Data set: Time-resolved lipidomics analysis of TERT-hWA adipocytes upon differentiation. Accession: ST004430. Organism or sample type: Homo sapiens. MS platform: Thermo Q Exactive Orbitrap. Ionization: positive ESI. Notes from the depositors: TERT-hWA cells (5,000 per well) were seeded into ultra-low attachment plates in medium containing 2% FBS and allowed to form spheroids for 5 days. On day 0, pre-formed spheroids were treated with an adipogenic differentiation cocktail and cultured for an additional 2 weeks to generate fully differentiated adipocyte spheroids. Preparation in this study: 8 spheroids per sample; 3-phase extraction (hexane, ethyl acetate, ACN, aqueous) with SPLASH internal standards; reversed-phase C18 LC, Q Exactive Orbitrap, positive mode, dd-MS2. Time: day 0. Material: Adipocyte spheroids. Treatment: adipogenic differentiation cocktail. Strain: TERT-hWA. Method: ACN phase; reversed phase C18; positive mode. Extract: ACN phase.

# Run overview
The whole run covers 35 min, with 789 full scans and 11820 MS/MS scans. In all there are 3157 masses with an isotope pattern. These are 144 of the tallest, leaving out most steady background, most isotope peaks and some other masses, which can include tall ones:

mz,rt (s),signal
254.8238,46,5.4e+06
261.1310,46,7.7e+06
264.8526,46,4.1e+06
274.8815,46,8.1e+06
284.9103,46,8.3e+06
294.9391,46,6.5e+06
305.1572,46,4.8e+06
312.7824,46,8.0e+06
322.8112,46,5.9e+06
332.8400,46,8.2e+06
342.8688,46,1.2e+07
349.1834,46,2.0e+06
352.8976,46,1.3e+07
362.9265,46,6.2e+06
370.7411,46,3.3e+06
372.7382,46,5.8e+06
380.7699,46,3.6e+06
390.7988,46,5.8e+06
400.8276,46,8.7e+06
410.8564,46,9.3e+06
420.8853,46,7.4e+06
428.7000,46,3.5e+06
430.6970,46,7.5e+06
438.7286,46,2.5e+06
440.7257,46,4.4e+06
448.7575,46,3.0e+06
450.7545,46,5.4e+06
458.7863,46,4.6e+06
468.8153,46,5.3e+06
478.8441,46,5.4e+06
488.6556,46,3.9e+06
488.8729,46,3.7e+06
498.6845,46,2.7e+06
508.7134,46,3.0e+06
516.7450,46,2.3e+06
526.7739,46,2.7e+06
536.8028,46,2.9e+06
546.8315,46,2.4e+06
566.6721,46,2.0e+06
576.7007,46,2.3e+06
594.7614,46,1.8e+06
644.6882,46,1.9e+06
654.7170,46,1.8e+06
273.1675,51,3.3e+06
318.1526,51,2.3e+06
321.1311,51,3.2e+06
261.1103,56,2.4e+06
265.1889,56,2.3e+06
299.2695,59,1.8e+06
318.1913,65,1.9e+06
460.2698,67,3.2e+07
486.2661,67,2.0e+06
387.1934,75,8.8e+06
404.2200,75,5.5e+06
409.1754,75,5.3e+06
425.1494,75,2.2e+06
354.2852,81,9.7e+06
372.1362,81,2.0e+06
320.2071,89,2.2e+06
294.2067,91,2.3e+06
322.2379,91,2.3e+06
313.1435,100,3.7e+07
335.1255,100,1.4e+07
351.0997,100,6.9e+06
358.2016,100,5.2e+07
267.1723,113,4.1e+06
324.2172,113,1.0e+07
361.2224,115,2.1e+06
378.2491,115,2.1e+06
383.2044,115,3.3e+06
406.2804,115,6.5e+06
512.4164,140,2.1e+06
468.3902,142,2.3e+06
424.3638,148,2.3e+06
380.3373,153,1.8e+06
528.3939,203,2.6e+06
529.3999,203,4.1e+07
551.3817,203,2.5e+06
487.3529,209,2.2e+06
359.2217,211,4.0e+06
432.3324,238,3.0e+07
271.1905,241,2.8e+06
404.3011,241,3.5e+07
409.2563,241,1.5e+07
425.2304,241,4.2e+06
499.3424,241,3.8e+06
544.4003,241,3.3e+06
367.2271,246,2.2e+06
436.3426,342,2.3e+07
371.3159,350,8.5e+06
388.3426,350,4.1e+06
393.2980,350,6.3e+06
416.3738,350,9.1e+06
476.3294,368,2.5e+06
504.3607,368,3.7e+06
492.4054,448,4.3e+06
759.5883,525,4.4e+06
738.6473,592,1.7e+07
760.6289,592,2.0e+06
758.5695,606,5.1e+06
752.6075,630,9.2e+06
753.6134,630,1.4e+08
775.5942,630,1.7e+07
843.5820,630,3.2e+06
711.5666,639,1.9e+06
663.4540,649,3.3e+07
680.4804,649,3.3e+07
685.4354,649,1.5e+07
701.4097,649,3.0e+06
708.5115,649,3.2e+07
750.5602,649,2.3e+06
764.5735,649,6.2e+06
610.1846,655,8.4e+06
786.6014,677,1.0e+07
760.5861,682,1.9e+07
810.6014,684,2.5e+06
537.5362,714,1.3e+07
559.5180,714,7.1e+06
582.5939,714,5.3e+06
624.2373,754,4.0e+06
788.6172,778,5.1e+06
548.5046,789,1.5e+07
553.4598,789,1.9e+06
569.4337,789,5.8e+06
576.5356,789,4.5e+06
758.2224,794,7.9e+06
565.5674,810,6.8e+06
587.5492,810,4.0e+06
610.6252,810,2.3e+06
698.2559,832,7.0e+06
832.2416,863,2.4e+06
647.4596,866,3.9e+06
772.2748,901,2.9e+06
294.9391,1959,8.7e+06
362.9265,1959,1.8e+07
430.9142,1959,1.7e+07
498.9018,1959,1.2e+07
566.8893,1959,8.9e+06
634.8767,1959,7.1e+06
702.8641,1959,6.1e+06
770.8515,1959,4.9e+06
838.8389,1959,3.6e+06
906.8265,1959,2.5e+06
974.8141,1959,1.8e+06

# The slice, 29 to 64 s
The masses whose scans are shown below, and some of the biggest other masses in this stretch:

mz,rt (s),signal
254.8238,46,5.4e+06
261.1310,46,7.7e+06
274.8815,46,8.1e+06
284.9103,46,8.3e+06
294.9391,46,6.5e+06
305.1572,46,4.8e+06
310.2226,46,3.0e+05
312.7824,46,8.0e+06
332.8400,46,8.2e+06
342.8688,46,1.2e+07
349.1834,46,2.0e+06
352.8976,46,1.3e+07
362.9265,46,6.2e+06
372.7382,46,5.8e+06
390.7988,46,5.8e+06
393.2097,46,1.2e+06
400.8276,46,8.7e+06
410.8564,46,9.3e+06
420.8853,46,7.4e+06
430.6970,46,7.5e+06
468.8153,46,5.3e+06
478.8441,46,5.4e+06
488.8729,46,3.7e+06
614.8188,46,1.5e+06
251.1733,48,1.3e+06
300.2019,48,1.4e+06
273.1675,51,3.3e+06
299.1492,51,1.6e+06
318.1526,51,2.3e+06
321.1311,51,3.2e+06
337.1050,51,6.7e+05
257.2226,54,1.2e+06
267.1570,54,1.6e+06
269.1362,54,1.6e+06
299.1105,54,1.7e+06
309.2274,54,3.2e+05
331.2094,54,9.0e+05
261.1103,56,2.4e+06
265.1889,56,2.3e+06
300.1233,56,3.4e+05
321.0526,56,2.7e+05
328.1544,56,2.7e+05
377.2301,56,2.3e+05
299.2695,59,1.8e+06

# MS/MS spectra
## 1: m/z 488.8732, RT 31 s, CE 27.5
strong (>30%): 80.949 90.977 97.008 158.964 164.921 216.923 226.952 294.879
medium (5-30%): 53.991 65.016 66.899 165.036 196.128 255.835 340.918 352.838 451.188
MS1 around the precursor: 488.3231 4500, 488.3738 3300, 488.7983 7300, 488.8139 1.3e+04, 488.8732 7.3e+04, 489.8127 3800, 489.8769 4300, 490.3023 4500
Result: Likely inorganic or metal-containing ion. Confidence 0.80.

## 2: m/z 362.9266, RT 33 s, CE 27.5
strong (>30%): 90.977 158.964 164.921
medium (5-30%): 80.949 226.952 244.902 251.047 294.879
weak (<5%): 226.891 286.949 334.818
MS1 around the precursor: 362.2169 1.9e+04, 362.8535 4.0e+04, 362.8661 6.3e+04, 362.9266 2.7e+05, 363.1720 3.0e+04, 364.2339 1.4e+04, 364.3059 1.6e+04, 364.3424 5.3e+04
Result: Likely salt cluster ion. Confidence 0.80.

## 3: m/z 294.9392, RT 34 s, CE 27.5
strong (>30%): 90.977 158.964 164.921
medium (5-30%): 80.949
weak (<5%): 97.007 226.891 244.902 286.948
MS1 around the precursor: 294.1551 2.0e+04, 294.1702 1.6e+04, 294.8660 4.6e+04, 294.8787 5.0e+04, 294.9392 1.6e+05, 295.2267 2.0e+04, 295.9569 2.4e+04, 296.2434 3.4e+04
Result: Likely salt cluster ion. Confidence 0.80.

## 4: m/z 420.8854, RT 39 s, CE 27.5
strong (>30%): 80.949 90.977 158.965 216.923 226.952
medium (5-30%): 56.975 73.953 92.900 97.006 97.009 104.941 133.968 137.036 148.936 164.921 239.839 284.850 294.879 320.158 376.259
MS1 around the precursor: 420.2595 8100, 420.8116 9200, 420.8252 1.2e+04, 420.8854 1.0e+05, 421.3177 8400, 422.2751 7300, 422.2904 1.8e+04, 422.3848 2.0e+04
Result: Likely inorganic or metal-containing ion. Confidence 0.80.

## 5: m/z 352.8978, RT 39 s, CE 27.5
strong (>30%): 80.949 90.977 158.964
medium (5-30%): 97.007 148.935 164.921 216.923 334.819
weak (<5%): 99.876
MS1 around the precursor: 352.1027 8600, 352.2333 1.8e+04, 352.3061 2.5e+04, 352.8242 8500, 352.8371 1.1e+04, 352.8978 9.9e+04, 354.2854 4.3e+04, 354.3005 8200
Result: Likely inorganic or metal-containing ion. Confidence 0.80.

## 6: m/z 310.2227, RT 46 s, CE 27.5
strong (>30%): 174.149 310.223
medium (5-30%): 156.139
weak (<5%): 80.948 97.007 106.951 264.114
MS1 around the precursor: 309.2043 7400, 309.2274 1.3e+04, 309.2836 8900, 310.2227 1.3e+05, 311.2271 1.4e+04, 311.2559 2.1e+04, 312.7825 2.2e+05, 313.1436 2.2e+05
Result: Likely formula C14H31NO6 ([M+H]+, ion C14H32NO6+). Confidence 0.89.
Peak assignments:
  156.139: C9H18NO+
  174.149: C9H20NO2+
  310.223: precursor

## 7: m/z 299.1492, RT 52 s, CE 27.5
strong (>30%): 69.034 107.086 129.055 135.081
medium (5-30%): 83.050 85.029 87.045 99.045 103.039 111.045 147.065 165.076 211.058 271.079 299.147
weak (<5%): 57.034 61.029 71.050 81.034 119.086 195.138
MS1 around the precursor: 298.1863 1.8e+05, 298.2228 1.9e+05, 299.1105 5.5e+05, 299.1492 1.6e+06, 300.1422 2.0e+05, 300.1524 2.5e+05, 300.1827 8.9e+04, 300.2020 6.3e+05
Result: Likely formula C15H22O6 ([M+H]+, ion C15H23O6+). Confidence 0.98.
Chance of each structure for C15H22O6 [M+H]+:
  Cc1ccc(C2OCC(O)C(C(O)C(O)CO)O2)cc1C, p=14%
  Cc1ccc(C2OC(CO)C(O)C(C(O)CO)O2)cc1C, p=11%
  Cc1ccc(C2OCC(O)C(C(O)C(O)CO)O2)c(C)c1, p=5%
  none of these, p=70%
Peak assignments:
  57.034: C3H5O+
  61.029: C2H5O2+
  69.034: C4H5O+
  71.050: C4H7O+
  83.050: C5H7O+
  85.029: C4H5O2+
  87.045: C4H7O2+
  99.045: C5H7O2+
  103.039: C4H7O3+
  107.086: C8H11+
  111.045: C6H7O2+
  119.086: C9H11+
  129.055: C6H9O3+
  135.081: C9H11O+
  147.065: C6H11O4+
  165.076: C6H13O5+
  299.147: precursor

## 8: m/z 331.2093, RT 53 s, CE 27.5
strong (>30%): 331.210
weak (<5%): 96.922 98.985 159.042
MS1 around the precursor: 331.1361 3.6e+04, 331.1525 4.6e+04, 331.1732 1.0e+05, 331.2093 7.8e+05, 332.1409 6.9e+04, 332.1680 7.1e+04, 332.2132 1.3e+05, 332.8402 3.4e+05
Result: Tentatively PPG (5), CC(O)COC(C)COC(C)COC(C)COC(C)CO (C15H32O6, [M+Na]+). Confidence 0.54. Class: Organooxygen compounds. Another ion of the same compound would help confirm this.

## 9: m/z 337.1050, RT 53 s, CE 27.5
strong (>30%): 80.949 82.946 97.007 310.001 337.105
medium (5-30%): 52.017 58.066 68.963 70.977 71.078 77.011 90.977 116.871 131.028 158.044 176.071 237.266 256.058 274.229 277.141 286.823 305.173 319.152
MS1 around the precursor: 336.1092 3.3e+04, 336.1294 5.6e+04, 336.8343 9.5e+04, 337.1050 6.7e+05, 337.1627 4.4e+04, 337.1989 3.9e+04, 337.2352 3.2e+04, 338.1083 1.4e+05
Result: Elutes with scan 7, and together they fit one molecule, C15H22O6, as [M+H]+ there and [M+K]+ here. That would make the ion C15H22KO6+.

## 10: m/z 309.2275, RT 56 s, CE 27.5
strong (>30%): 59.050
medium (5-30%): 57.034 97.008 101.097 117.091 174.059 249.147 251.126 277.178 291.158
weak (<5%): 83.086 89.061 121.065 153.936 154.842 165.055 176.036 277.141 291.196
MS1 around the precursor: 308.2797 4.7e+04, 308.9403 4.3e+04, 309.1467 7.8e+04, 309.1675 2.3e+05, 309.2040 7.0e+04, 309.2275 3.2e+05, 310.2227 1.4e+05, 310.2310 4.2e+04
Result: Appears at about the same time as scan 8, and together they fit one molecule, C15H32O6, as [M+Na]+ there and [M+H]+ here. The ion is then C15H33O6+.
Peak assignments:
  57.034: C3H5O+
  59.050: C3H7O+
  83.086: C6H11+
  89.061: C4H9O2+
  101.097: C6H13O+
  117.091: C6H13O2+

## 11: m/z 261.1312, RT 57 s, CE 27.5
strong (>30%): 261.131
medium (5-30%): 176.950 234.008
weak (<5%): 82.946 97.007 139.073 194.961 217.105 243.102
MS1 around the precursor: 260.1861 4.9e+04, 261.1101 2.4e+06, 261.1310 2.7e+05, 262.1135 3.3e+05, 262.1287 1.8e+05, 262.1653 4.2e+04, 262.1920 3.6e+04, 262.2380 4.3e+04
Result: Best ion formula, uncertain: C10H22NaO6+. A better scan would help confirm this. The spectrum may be mixed.

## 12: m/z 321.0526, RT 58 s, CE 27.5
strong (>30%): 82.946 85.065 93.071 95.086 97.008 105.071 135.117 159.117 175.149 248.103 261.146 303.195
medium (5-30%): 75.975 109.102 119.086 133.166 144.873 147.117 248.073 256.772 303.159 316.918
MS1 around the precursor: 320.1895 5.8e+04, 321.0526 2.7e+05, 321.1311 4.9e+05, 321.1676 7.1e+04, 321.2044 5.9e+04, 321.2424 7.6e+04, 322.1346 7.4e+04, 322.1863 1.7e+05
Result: Small ions: 119.086 C9H11+, 105.071 C8H9+, 95.086 C7H11+, 93.071 C7H9+. The spectrum may be mixed.

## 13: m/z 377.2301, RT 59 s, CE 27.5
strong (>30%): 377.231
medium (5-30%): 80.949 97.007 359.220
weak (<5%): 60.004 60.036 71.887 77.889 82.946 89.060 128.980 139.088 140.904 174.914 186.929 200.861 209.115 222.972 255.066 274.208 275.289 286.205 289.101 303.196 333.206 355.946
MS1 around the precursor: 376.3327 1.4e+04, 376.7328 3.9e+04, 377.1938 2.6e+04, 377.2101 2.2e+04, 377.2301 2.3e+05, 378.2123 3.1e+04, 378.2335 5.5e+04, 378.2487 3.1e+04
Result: Neutral losses: H2O to 359.220. Small ions: 89.060 C4H9O2+.

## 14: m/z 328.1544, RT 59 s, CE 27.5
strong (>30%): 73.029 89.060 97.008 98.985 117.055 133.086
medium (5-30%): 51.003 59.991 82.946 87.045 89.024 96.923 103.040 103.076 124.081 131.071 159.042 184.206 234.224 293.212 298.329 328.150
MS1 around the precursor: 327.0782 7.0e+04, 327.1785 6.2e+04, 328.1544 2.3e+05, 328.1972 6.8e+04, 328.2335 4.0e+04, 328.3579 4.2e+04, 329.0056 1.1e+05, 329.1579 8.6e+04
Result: Small ions: 133.086 C6H13O3+, 131.071 C6H11O3+, 117.055 C5H9O3+, 103.076 C5H11O2+, 103.040 C4H7O3+, 89.060 C4H9O2+, 89.024 C3H5O3+, 87.045 C4H7O2+. The spectrum may be mixed.

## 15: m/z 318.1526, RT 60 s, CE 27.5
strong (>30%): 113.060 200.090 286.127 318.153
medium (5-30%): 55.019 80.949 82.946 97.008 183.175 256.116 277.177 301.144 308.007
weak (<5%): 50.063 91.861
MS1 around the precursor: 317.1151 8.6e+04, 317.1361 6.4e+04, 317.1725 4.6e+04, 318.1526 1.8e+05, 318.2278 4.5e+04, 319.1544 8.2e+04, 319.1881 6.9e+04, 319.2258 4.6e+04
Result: Neutral losses: CH4O to 286.127. Small ions: 113.060 C6H9O2+. The spectrum may be mixed.

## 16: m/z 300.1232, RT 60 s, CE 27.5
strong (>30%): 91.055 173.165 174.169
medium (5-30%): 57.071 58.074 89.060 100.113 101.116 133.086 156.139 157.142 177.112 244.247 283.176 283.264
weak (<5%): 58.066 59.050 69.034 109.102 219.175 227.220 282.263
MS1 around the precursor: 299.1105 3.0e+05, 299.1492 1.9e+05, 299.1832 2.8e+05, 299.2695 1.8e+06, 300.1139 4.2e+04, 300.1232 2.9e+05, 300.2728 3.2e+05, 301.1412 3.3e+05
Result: Small ions: 156.139 C9H18NO+, 133.086 C6H13O3+, 100.113 C6H14N+, 91.055 C7H7+, 89.060 C4H9O2+. The spectrum may be mixed.

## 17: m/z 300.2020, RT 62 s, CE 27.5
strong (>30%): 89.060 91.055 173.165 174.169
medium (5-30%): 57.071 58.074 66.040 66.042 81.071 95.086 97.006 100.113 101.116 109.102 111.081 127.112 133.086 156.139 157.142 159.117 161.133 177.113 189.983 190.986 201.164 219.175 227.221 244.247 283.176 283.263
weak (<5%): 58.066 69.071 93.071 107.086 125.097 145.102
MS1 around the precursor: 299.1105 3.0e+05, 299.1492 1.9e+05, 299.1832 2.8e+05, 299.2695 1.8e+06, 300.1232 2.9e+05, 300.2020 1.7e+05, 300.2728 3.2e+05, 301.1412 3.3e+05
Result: The ion is C12H30NO7+. Confidence 0.98. Class: Organooxygen compounds. A better scan would help confirm this. The spectrum may be mixed.
Peak assignments:
  57.071: C4H9+
  69.071: C5H9+
  81.071: C6H9+
  89.060: C4H9O2+
  91.055: C7H7+
  93.071: C7H9+
  95.086: C7H11+
  107.086: C8H11+
  109.102: C8H13+
  111.081: C7H11O+
  125.097: C8H13O+
  127.112: C8H15O+
  133.086: C6H13O3+
  145.102: C11H13+
  156.139: C9H18NO+
  283.176: C12H27O7+ (NH3 lost)

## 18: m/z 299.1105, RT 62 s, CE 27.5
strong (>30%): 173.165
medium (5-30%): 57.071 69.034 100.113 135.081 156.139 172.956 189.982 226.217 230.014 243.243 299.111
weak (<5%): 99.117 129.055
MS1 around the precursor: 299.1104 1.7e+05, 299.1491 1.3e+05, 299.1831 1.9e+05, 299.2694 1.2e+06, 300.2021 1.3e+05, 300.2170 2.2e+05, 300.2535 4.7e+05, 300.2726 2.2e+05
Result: The ion is C12H20NaO7+. Another ion of the same compound would help confirm this. Some main peaks are unassigned, so the spectrum may be mixed. The spectrum may be mixed.

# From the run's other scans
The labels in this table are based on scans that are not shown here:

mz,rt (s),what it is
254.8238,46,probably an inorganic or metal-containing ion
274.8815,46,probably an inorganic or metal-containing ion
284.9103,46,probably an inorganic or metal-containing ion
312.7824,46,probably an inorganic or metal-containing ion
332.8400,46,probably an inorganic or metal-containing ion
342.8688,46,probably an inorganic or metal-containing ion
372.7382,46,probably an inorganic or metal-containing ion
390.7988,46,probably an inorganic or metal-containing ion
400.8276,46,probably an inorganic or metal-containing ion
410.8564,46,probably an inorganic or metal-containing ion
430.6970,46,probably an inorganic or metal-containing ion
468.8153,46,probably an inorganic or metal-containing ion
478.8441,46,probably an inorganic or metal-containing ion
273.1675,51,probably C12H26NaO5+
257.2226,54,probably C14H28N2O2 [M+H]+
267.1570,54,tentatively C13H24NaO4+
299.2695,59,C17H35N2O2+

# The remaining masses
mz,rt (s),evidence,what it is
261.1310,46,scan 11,"tentatively C10H22NaO6+ (the spectrum may be mixed), in a PEG-type series, so probably a contaminant"
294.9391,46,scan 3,probably a salt cluster ion
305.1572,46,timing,"probably [M+Na]+ of the molecule that gives 300.2019 (C12H26O7), in a PEG-type series, so probably a contaminant"
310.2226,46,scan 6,probably C14H31NO6 [M+H]+
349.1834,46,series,"probably an ethoxylated polymer, in a series with steps of C2H4O"
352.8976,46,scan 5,probably an inorganic or metal-containing ion
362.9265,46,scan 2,probably a salt cluster ion
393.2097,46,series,"probably an ethoxylated polymer, in a series with steps of C2H4O"
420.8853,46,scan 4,probably an inorganic or metal-containing ion
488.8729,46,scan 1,probably an inorganic or metal-containing ion
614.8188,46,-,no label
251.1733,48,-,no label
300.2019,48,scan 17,"probably C12H30NO7+ (the spectrum may be mixed), which with 305.1572 fits [M+NH4]+ of C12H26O7, in a PEG-type series, so probably a contaminant"
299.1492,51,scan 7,probably C15H22O6 [M+H]+
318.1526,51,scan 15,no label
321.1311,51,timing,probably [M+Na]+ of the molecule that gives 299.1492 (C15H22O6)
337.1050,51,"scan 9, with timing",probably [M+K]+ of the molecule that gives 299.1492 (C15H22O6)
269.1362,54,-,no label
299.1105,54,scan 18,probably C12H20NaO7+ (the spectrum may be mixed)
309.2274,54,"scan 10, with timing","probably [M+H]+ of the molecule that gives 331.2094 (tentatively PPG (5)), usually a lab contaminant"
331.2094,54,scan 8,"tentatively PPG (5), C15H32O6 [M+Na]+, usually a lab contaminant"
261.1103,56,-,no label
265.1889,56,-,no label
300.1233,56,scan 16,no label
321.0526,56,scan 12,no label
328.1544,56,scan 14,no label
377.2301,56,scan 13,no label

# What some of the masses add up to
- At 48 s, 2 masses probably come from one molecule, C12H26O7, in a PEG-type series, so probably a contaminant: 300.2019 [M+NH4]+ and 305.1572 [M+Na]+.
- At 51 s, 3 masses probably come from one molecule, C15H22O6: 299.1492 [M+H]+, 321.1311 [M+Na]+ and 337.1050 [M+K]+.
- At 54 s, 2 masses probably come from one molecule, tentatively PPG (5) (C15H32O6), usually a lab contaminant: 331.2094 [M+Na]+ and 309.2274 [M+H]+.